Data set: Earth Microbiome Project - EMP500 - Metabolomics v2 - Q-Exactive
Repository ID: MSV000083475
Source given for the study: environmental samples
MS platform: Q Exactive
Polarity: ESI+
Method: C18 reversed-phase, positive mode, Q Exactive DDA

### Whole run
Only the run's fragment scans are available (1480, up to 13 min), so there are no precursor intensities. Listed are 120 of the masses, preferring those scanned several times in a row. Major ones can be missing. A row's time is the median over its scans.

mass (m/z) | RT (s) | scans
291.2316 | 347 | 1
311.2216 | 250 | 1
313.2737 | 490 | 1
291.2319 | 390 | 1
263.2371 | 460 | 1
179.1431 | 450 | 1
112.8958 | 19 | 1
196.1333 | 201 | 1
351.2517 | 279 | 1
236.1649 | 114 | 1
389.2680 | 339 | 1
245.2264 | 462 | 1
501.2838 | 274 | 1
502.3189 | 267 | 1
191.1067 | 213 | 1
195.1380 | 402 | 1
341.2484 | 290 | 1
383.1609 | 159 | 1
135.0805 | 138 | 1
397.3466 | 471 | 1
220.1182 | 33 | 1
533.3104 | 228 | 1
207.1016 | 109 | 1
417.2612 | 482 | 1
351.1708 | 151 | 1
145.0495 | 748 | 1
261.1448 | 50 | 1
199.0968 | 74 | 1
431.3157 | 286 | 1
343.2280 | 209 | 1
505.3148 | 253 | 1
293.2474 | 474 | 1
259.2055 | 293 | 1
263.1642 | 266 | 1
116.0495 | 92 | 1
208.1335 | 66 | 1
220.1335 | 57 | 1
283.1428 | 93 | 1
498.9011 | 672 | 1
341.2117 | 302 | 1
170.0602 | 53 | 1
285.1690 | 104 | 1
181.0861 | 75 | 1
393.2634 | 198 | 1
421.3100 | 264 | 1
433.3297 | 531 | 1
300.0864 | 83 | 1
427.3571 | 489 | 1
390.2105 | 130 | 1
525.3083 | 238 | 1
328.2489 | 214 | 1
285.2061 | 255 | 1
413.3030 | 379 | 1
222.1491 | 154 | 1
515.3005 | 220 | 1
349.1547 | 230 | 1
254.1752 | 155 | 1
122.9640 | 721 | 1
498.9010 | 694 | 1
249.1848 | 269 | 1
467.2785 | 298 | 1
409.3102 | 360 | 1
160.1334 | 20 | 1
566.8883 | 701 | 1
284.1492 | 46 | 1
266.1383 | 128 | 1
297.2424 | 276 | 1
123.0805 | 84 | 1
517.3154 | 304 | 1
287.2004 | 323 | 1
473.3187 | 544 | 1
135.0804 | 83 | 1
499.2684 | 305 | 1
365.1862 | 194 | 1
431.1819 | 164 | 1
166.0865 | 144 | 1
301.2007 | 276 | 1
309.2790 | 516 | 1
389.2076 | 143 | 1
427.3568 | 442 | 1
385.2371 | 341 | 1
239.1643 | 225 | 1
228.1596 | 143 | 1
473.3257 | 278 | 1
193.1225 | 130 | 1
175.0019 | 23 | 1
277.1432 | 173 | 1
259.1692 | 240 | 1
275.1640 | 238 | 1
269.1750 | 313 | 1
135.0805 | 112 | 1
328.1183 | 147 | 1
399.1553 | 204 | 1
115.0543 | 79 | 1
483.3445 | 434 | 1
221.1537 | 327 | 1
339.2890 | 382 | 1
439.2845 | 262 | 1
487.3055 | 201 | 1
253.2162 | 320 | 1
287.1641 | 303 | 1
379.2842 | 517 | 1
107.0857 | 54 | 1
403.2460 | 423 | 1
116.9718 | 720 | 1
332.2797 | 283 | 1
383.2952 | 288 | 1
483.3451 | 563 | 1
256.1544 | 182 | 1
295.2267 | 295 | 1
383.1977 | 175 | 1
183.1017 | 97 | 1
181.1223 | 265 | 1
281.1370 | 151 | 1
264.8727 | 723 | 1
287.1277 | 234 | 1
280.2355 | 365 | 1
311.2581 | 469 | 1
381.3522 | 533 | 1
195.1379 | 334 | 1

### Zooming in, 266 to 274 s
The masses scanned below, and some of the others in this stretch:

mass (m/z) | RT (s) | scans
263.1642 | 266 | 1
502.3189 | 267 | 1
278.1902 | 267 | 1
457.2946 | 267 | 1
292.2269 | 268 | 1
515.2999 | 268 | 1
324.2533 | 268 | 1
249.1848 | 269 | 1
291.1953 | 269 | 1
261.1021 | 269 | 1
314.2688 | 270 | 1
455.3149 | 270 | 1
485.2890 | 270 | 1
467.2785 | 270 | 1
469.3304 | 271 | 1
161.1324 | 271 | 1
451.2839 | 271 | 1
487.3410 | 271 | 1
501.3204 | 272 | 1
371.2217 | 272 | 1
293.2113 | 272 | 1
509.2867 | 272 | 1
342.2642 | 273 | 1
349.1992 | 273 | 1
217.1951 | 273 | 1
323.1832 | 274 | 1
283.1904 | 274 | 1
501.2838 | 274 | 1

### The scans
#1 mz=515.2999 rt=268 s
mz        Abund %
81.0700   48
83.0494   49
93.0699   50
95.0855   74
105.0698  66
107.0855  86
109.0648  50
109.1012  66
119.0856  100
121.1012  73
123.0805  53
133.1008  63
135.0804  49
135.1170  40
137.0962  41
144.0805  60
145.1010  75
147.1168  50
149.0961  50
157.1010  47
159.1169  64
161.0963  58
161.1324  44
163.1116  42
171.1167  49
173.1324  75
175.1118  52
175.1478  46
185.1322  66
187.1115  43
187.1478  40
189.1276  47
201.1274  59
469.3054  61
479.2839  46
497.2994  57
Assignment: Composition C30H43O7+; not identified further. (p = 1.00).
Peaks: m/z 201.1274 C14H17O+ | m/z 189.1276 C13H17O+ | m/z 187.1478 C14H19+ | m/z 187.1115 C13H15O+ | m/z 185.1322 C14H17+ | m/z 175.1478 C13H19+ | m/z 175.1118 C12H15O+ | m/z 171.1167 C13H15+ | m/z 163.1116 C11H15O+ | m/z 161.0963 C11H13O+ | m/z 149.0961 C10H13O+ | m/z 137.0962 C9H13O+ | m/z 119.0856 C9H11+ | m/z 109.1012 C8H13+ | m/z 109.0648 C7H9O+ | m/z 107.0855 C8H11+ | m/z 105.0698 C8H9+ | m/z 95.0855 C7H11+ | m/z 93.0699 C7H9+ | m/z 83.0494 C5H7O+ | m/z 81.0700 C6H9+

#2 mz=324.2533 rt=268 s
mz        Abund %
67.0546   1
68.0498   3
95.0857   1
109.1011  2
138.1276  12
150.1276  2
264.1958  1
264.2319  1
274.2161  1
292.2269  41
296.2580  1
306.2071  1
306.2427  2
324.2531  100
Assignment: Composition C19H34NO3+; not identified further. (p = 1.00).
Peaks: m/z 324.2531 precursor | m/z 306.2427 C19H32NO2+ loss of H2O | m/z 292.2269 C18H30NO2+ loss of CH4O | m/z 150.1276 C10H16N+ loss of C9H18O3 | m/z 138.1276 C9H16N+ loss of C10H18O3 | m/z 109.1011 C8H13+ | m/z 68.0498 C4H6N+

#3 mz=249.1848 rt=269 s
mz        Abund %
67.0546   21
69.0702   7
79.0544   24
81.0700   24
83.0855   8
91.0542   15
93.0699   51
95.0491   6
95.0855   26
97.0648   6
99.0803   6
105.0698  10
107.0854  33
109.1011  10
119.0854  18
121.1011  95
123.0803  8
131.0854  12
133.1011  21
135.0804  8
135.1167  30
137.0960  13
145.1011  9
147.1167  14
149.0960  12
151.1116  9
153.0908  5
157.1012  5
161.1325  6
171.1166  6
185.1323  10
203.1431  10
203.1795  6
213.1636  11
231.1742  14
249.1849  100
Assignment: Composition C16H25O2+; not identified further. (p = 1.00).
Peaks: m/z 249.1849 precursor | m/z 231.1742 C16H23O+ loss of H2O | m/z 213.1636 C16H21+ loss of 2 H2O | m/z 203.1795 C15H23+ loss of CH2O2 | m/z 203.1431 C14H19O+ loss of C2H6O | m/z 185.1323 C14H17+ | m/z 171.1166 C13H15+ | m/z 153.0908 C9H13O2+ loss of C7H12 | m/z 151.1116 C10H15O+ loss of C6H10O | m/z 149.0960 C10H13O+ loss of C6H12O | m/z 137.0960 C9H13O+ loss of C7H12O | m/z 119.0854 C9H11+ loss of C7H14O2 | m/z 109.1011 C8H13+ loss of C8H12O2 | m/z 107.0854 C8H11+ loss of C8H14O2 | m/z 105.0698 C8H9+ loss of C8H16O2 | m/z 99.0803 C6H11O+ loss of C10H14O | m/z 97.0648 C6H9O+ loss of C10H16O | m/z 95.0855 C7H11+ loss of C9H14O2 | m/z 95.0491 C6H7O+ loss of C10H18O | m/z 93.0699 C7H9+ loss of C9H16O2 | m/z 91.0542 C7H7+ loss of C9H18O2 | m/z 83.0855 C6H11+ loss of C10H14O2 | m/z 81.0700 C6H9+ loss of C10H16O2 | m/z 79.0544 C6H7+ loss of C10H18O2 | m/z 69.0702 C5H9+ loss of C11H16O2 | m/z 67.0546 C5H7+ loss of C11H18O2

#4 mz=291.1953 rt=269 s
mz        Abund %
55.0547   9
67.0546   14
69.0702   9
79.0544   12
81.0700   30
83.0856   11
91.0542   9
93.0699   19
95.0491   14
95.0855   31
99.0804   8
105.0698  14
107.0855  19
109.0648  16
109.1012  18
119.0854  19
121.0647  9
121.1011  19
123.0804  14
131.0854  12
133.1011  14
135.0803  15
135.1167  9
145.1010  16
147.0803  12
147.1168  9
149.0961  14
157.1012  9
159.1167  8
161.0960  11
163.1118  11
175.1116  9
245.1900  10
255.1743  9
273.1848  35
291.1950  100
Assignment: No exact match. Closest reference: FA 18:2;O3 ([M+H-2H2O]+ 293.2111), shifted by -2.0157 (-H2). (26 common, 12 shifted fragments) Ion formula C18H27O3+. The formula is firmer than the structure.
Peaks: m/z 291.1950 precursor | m/z 273.1848 C18H25O2+ loss of H2O | m/z 255.1743 C18H23O+ loss of 2 H2O | m/z 245.1900 C17H25O+ loss of CH2O2 | m/z 163.1118 C11H15O+ loss of C7H12O2 | m/z 161.0960 C11H13O+ loss of C7H14O2 | m/z 149.0961 C10H13O+ loss of C8H14O2 | m/z 147.0803 C10H11O+ loss of C8H16O2 | m/z 121.0647 C8H9O+ loss of C10H18O2 | m/z 119.0854 C9H11+ loss of C9H16O3 | m/z 109.1012 C8H13+ loss of C10H14O3 | m/z 109.0648 C7H9O+ loss of C11H18O2 | m/z 107.0855 C8H11+ loss of C10H16O3 | m/z 105.0698 C8H9+ loss of C10H18O3 | m/z 95.0855 C7H11+ loss of C11H16O3 | m/z 95.0491 C6H7O+ loss of C12H20O2 | m/z 93.0699 C7H9+ loss of C11H18O3 | m/z 91.0542 C7H7+ | m/z 83.0856 C6H11+ | m/z 81.0700 C6H9+ | m/z 79.0544 C6H7+ | m/z 69.0702 C5H9+ | m/z 67.0546 C5H7+ | m/z 55.0547 C4H7+

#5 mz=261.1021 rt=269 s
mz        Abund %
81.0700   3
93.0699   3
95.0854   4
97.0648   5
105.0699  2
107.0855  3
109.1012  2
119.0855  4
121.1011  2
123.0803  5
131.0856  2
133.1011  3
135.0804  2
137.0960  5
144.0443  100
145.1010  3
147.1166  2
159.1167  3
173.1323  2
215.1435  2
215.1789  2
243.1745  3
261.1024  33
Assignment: C17H13N2O+; most likely C17H12N2O as [M+H]+. No structure assigned. (p = 0.92).
Peaks: m/z 261.1024 precursor | m/z 144.0443 C9H6NO+ loss of C8H7N
Candidates for C17H12N2O [M+H]+, with the chance of each: bis(1H-indol-3-yl)methanone, O=C(c1c[nH]c2ccccc12)c1c[nH]c2ccccc12: 6% | bis(1H-indol-2-yl)methanone, O=C(c1cc2ccccc2[nH]1)c1cc2ccccc2[nH]1: 4% | not listed: 90%

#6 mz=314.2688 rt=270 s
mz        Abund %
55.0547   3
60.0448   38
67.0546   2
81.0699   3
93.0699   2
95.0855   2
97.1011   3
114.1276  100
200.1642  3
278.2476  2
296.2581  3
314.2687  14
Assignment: Composition C18H36NO3+; not identified further. (p = 0.97).
Peaks: m/z 314.2687 precursor | m/z 114.1276 C7H16N+ | m/z 60.0448 C2H6NO+

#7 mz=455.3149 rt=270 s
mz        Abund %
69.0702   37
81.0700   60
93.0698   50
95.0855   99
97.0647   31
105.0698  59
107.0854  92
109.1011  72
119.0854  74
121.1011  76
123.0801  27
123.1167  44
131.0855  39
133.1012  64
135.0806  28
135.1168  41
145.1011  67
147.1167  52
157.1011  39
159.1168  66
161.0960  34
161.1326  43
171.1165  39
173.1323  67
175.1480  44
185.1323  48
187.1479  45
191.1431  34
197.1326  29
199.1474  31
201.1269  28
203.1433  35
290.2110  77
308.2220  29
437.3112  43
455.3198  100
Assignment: Fragments with one fitting formula: 171.1165 C13H15+, 119.0854 C9H11+, 109.1011 C8H13+, 107.0854 C8H11+, 105.0698 C8H9+, 97.0647 C6H9O+, 95.0855 C7H11+, 93.0698 C7H9+, 81.0700 C6H9+, 69.0702 C5H9+. No confident formula. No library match.

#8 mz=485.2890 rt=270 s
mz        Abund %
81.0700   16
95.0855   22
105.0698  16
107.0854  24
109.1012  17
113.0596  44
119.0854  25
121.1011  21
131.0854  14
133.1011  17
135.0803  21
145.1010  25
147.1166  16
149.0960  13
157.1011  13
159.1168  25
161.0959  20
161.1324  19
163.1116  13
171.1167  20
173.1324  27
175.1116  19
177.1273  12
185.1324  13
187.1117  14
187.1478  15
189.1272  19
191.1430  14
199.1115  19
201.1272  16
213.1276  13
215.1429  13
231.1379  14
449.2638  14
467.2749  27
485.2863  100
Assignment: Fragments with one fitting formula: 171.1167 C13H15+, 163.1116 C11H15O+, 149.0960 C10H13O+, 119.0854 C9H11+, 113.0596 C6H9O2+, 109.1012 C8H13+, 107.0854 C8H11+, 105.0698 C8H9+, 95.0855 C7H11+, 81.0700 C6H9+. No confident formula. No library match.

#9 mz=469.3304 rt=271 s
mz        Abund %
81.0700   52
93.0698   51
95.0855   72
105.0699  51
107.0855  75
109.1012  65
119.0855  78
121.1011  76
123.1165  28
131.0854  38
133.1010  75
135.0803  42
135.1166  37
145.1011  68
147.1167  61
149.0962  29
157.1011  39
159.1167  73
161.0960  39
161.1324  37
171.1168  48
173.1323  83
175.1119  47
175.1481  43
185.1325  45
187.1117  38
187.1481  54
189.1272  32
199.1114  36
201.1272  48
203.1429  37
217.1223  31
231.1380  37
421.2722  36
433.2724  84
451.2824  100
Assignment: Ion formula probably C30H45O4+. (p = 0.85). Class: Prenol lipids.
Peaks: m/z 231.1380 C15H19O2+ | m/z 217.1223 C14H17O2+ | m/z 203.1429 C14H19O+ | m/z 201.1272 C14H17O+ | m/z 199.1114 C14H15O+ | m/z 189.1272 C13H17O+ | m/z 187.1481 C14H19+ | m/z 187.1117 C13H15O+ | m/z 185.1325 C14H17+ | m/z 175.1481 C13H19+ | m/z 175.1119 C12H15O+ | m/z 171.1168 C13H15+ | m/z 161.0960 C11H13O+ | m/z 149.0962 C10H13O+ | m/z 119.0855 C9H11+ | m/z 109.1012 C8H13+ | m/z 107.0855 C8H11+ | m/z 105.0699 C8H9+ | m/z 95.0855 C7H11+ | m/z 93.0698 C7H9+ | m/z 81.0700 C6H9+

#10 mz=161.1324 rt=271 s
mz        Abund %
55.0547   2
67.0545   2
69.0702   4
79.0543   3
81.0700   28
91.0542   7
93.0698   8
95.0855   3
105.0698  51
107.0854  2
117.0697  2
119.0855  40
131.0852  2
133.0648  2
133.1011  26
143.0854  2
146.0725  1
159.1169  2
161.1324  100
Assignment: Composition C12H17+; not identified further. (p = 0.99).
Peaks: m/z 119.0855 C9H11+ loss of C3H6 | m/z 105.0698 C8H9+ loss of C4H8 | m/z 95.0855 C7H11+ loss of C5H6 | m/z 93.0698 C7H9+ loss of C5H8 | m/z 91.0542 C7H7+ loss of C5H10 | m/z 81.0700 C6H9+ loss of C6H8 | m/z 79.0543 C6H7+ loss of C6H10 | m/z 69.0702 C5H9+ loss of C7H8 | m/z 67.0545 C5H7+ loss of C7H10 | m/z 55.0547 C4H7+ loss of C8H10

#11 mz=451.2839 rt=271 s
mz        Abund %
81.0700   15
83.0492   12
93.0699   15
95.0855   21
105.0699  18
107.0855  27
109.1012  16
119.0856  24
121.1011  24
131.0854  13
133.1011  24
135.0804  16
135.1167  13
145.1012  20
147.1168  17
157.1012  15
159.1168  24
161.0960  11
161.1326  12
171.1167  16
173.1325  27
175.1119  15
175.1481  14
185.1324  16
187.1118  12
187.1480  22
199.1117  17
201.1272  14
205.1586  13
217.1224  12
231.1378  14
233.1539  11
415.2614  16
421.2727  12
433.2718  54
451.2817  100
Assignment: Composition C29H39O4+; not identified further. (p = 0.99).
Peaks: m/z 451.2817 precursor | m/z 421.2727 C28H37O3+ loss of CH2O | m/z 233.1539 C15H21O2+ | m/z 231.1378 C15H19O2+ | m/z 217.1224 C14H17O2+ | m/z 205.1586 C14H21O+ | m/z 201.1272 C14H17O+ | m/z 199.1117 C14H15O+ | m/z 187.1480 C14H19+ | m/z 187.1118 C13H15O+ | m/z 185.1324 C14H17+ | m/z 175.1481 C13H19+ | m/z 175.1119 C12H15O+ | m/z 171.1167 C13H15+ | m/z 161.0960 C11H13O+ | m/z 119.0856 C9H11+ | m/z 109.1012 C8H13+ | m/z 107.0855 C8H11+ | m/z 105.0699 C8H9+ | m/z 95.0855 C7H11+ | m/z 93.0699 C7H9+ | m/z 83.0492 C5H7O+ | m/z 81.0700 C6H9+

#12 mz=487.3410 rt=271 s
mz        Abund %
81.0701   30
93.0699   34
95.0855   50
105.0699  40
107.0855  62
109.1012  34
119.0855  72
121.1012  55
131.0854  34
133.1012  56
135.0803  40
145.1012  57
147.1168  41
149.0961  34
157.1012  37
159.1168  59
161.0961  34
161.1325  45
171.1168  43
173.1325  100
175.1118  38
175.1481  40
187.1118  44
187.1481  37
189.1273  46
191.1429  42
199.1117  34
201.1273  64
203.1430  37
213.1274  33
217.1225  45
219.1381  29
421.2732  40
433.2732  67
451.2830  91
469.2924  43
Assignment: Ion formula probably C30H47O5+. (p = 0.82).
Peaks: m/z 421.2732 C28H37O3+ | m/z 219.1381 C14H19O2+ | m/z 217.1225 C14H17O2+ | m/z 213.1274 C15H17O+ | m/z 203.1430 C14H19O+ | m/z 201.1273 C14H17O+ | m/z 199.1117 C14H15O+ | m/z 191.1429 C13H19O+ | m/z 189.1273 C13H17O+ | m/z 187.1481 C14H19+ | m/z 187.1118 C13H15O+ | m/z 175.1481 C13H19+ | m/z 175.1118 C12H15O+ | m/z 171.1168 C13H15+ | m/z 161.0961 C11H13O+ | m/z 149.0961 C10H13O+ | m/z 119.0855 C9H11+ | m/z 109.1012 C8H13+ | m/z 107.0855 C8H11+ | m/z 105.0699 C8H9+ | m/z 95.0855 C7H11+ | m/z 93.0699 C7H9+ | m/z 81.0701 C6H9+
Candidates for C30H46O5 [M+H]+, with the chance of each: 11-Anhydro-16-oxoalisol A, CC(CC(O)C(O)C(C)(C)O)C1=C2C=CC3C4(C)CCC(=O)C(C)(C)C4CCC3(C)C2(C)CC1=O: 34% | not listed: 66%

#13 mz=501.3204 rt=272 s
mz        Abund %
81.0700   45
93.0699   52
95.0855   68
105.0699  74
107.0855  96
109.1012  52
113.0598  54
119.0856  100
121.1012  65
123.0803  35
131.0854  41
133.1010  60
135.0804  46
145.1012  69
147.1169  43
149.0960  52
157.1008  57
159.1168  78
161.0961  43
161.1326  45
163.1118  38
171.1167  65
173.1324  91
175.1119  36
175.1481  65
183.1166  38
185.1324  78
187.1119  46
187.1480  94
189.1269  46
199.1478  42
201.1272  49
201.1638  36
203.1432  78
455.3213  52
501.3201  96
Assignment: Composition C30H45O6+; not identified further. (p = 0.96).
Peaks: m/z 501.3201 precursor | m/z 203.1432 C14H19O+ | m/z 201.1638 C15H21+ | m/z 201.1272 C14H17O+ | m/z 199.1478 C15H19+ | m/z 189.1269 C13H17O+ | m/z 187.1480 C14H19+ | m/z 187.1119 C13H15O+ | m/z 185.1324 C14H17+ | m/z 183.1166 C14H15+ | m/z 175.1481 C13H19+ | m/z 175.1119 C12H15O+ | m/z 171.1167 C13H15+ | m/z 163.1118 C11H15O+ | m/z 161.0961 C11H13O+ | m/z 149.0960 C10H13O+ | m/z 119.0856 C9H11+ | m/z 113.0598 C6H9O2+ | m/z 109.1012 C8H13+ | m/z 107.0855 C8H11+ | m/z 105.0699 C8H9+ | m/z 95.0855 C7H11+ | m/z 93.0699 C7H9+ | m/z 81.0700 C6H9+

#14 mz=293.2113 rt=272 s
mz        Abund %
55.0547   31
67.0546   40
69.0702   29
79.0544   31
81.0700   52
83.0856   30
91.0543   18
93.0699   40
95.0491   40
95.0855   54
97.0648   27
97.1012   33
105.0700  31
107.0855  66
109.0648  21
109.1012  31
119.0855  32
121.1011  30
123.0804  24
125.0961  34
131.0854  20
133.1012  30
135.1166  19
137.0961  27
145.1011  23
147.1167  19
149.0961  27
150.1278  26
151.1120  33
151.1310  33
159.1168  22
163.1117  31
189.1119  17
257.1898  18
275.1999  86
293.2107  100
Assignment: Composition C18H29O3+; not identified further. (p = 1.00). Class: Fatty Acyls.
Peaks: m/z 293.2107 precursor | m/z 275.1999 C18H27O2+ loss of H2O | m/z 257.1898 C18H25O+ loss of 2 H2O | m/z 163.1117 C11H15O+ loss of C7H14O2 | m/z 151.1120 C10H15O+ loss of C8H14O2 | m/z 149.0961 C10H13O+ loss of C8H16O2 | m/z 137.0961 C9H13O+ loss of C9H16O2 | m/z 125.0961 C8H13O+ loss of C10H16O2 | m/z 119.0855 C9H11+ loss of C9H18O3 | m/z 109.1012 C8H13+ loss of C10H16O3 | m/z 109.0648 C7H9O+ loss of C11H20O2 | m/z 107.0855 C8H11+ loss of C10H18O3 | m/z 105.0700 C8H9+ loss of C10H20O3 | m/z 97.1012 C7H13+ loss of C11H16O3 | m/z 97.0648 C6H9O+ loss of C12H20O2 | m/z 95.0855 C7H11+ loss of C11H18O3 | m/z 95.0491 C6H7O+ loss of C12H22O2 | m/z 93.0699 C7H9+ | m/z 91.0543 C7H7+ | m/z 83.0856 C6H11+ | m/z 81.0700 C6H9+ | m/z 79.0544 C6H7+ | m/z 69.0702 C5H9+ | m/z 67.0546 C5H7+ | m/z 55.0547 C4H7+

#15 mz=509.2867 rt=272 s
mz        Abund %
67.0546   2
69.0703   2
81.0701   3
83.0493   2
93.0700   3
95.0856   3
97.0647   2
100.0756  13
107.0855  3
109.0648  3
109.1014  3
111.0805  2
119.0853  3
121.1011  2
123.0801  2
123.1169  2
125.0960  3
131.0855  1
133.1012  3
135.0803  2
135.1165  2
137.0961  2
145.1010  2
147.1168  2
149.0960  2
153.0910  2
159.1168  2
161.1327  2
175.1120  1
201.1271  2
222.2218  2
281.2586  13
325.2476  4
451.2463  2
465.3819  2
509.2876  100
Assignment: Ion formula probably C29H42NaO6+. This ion alone may not settle the call. (p = 0.61).
Peaks: m/z 509.2876 precursor | m/z 451.2463 C26H36NaO5+ loss of C3H6O | m/z 201.1271 C14H17O+ | m/z 175.1120 C12H15O+ | m/z 153.0910 C9H13O2+ | m/z 149.0960 C10H13O+ | m/z 137.0961 C9H13O+ | m/z 125.0960 C8H13O+ | m/z 119.0853 C9H11+ | m/z 111.0805 C7H11O+ | m/z 109.1014 C8H13+ | m/z 109.0648 C7H9O+ | m/z 107.0855 C8H11+ | m/z 97.0647 C6H9O+ | m/z 95.0856 C7H11+ | m/z 93.0700 C7H9+ | m/z 83.0493 C5H7O+ | m/z 81.0701 C6H9+ | m/z 69.0703 C5H9+ | m/z 67.0546 C5H7+

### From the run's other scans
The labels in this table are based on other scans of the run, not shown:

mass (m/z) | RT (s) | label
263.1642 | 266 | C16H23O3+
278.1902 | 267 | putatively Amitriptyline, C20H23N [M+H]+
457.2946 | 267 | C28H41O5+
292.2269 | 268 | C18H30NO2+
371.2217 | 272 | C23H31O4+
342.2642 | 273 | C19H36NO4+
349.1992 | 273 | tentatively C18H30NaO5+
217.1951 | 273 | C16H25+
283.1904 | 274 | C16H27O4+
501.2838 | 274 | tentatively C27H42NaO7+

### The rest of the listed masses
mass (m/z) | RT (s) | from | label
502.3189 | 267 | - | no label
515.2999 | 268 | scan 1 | C30H43O7+
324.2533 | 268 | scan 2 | C19H34NO3+
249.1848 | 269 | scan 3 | C16H25O2+
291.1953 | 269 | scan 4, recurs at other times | C18H27O3+ (perhaps background, or a peak's tail)
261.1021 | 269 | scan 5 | probably C17H12N2O [M+H]+
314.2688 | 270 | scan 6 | C18H36NO3+
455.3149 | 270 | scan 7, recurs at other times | no label (perhaps background, or a peak's tail)
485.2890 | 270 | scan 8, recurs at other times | no label (perhaps background, or a peak's tail)
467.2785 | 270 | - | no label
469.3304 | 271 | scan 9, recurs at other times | tentatively C30H45O4+ (perhaps background, or a peak's tail)
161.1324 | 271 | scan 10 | C12H17+
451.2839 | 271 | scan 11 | C29H39O4+
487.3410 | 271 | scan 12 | tentatively C30H47O5+
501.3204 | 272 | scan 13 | C30H45O6+
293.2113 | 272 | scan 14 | C18H29O3+
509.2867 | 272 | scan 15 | tentatively C29H42NaO6+
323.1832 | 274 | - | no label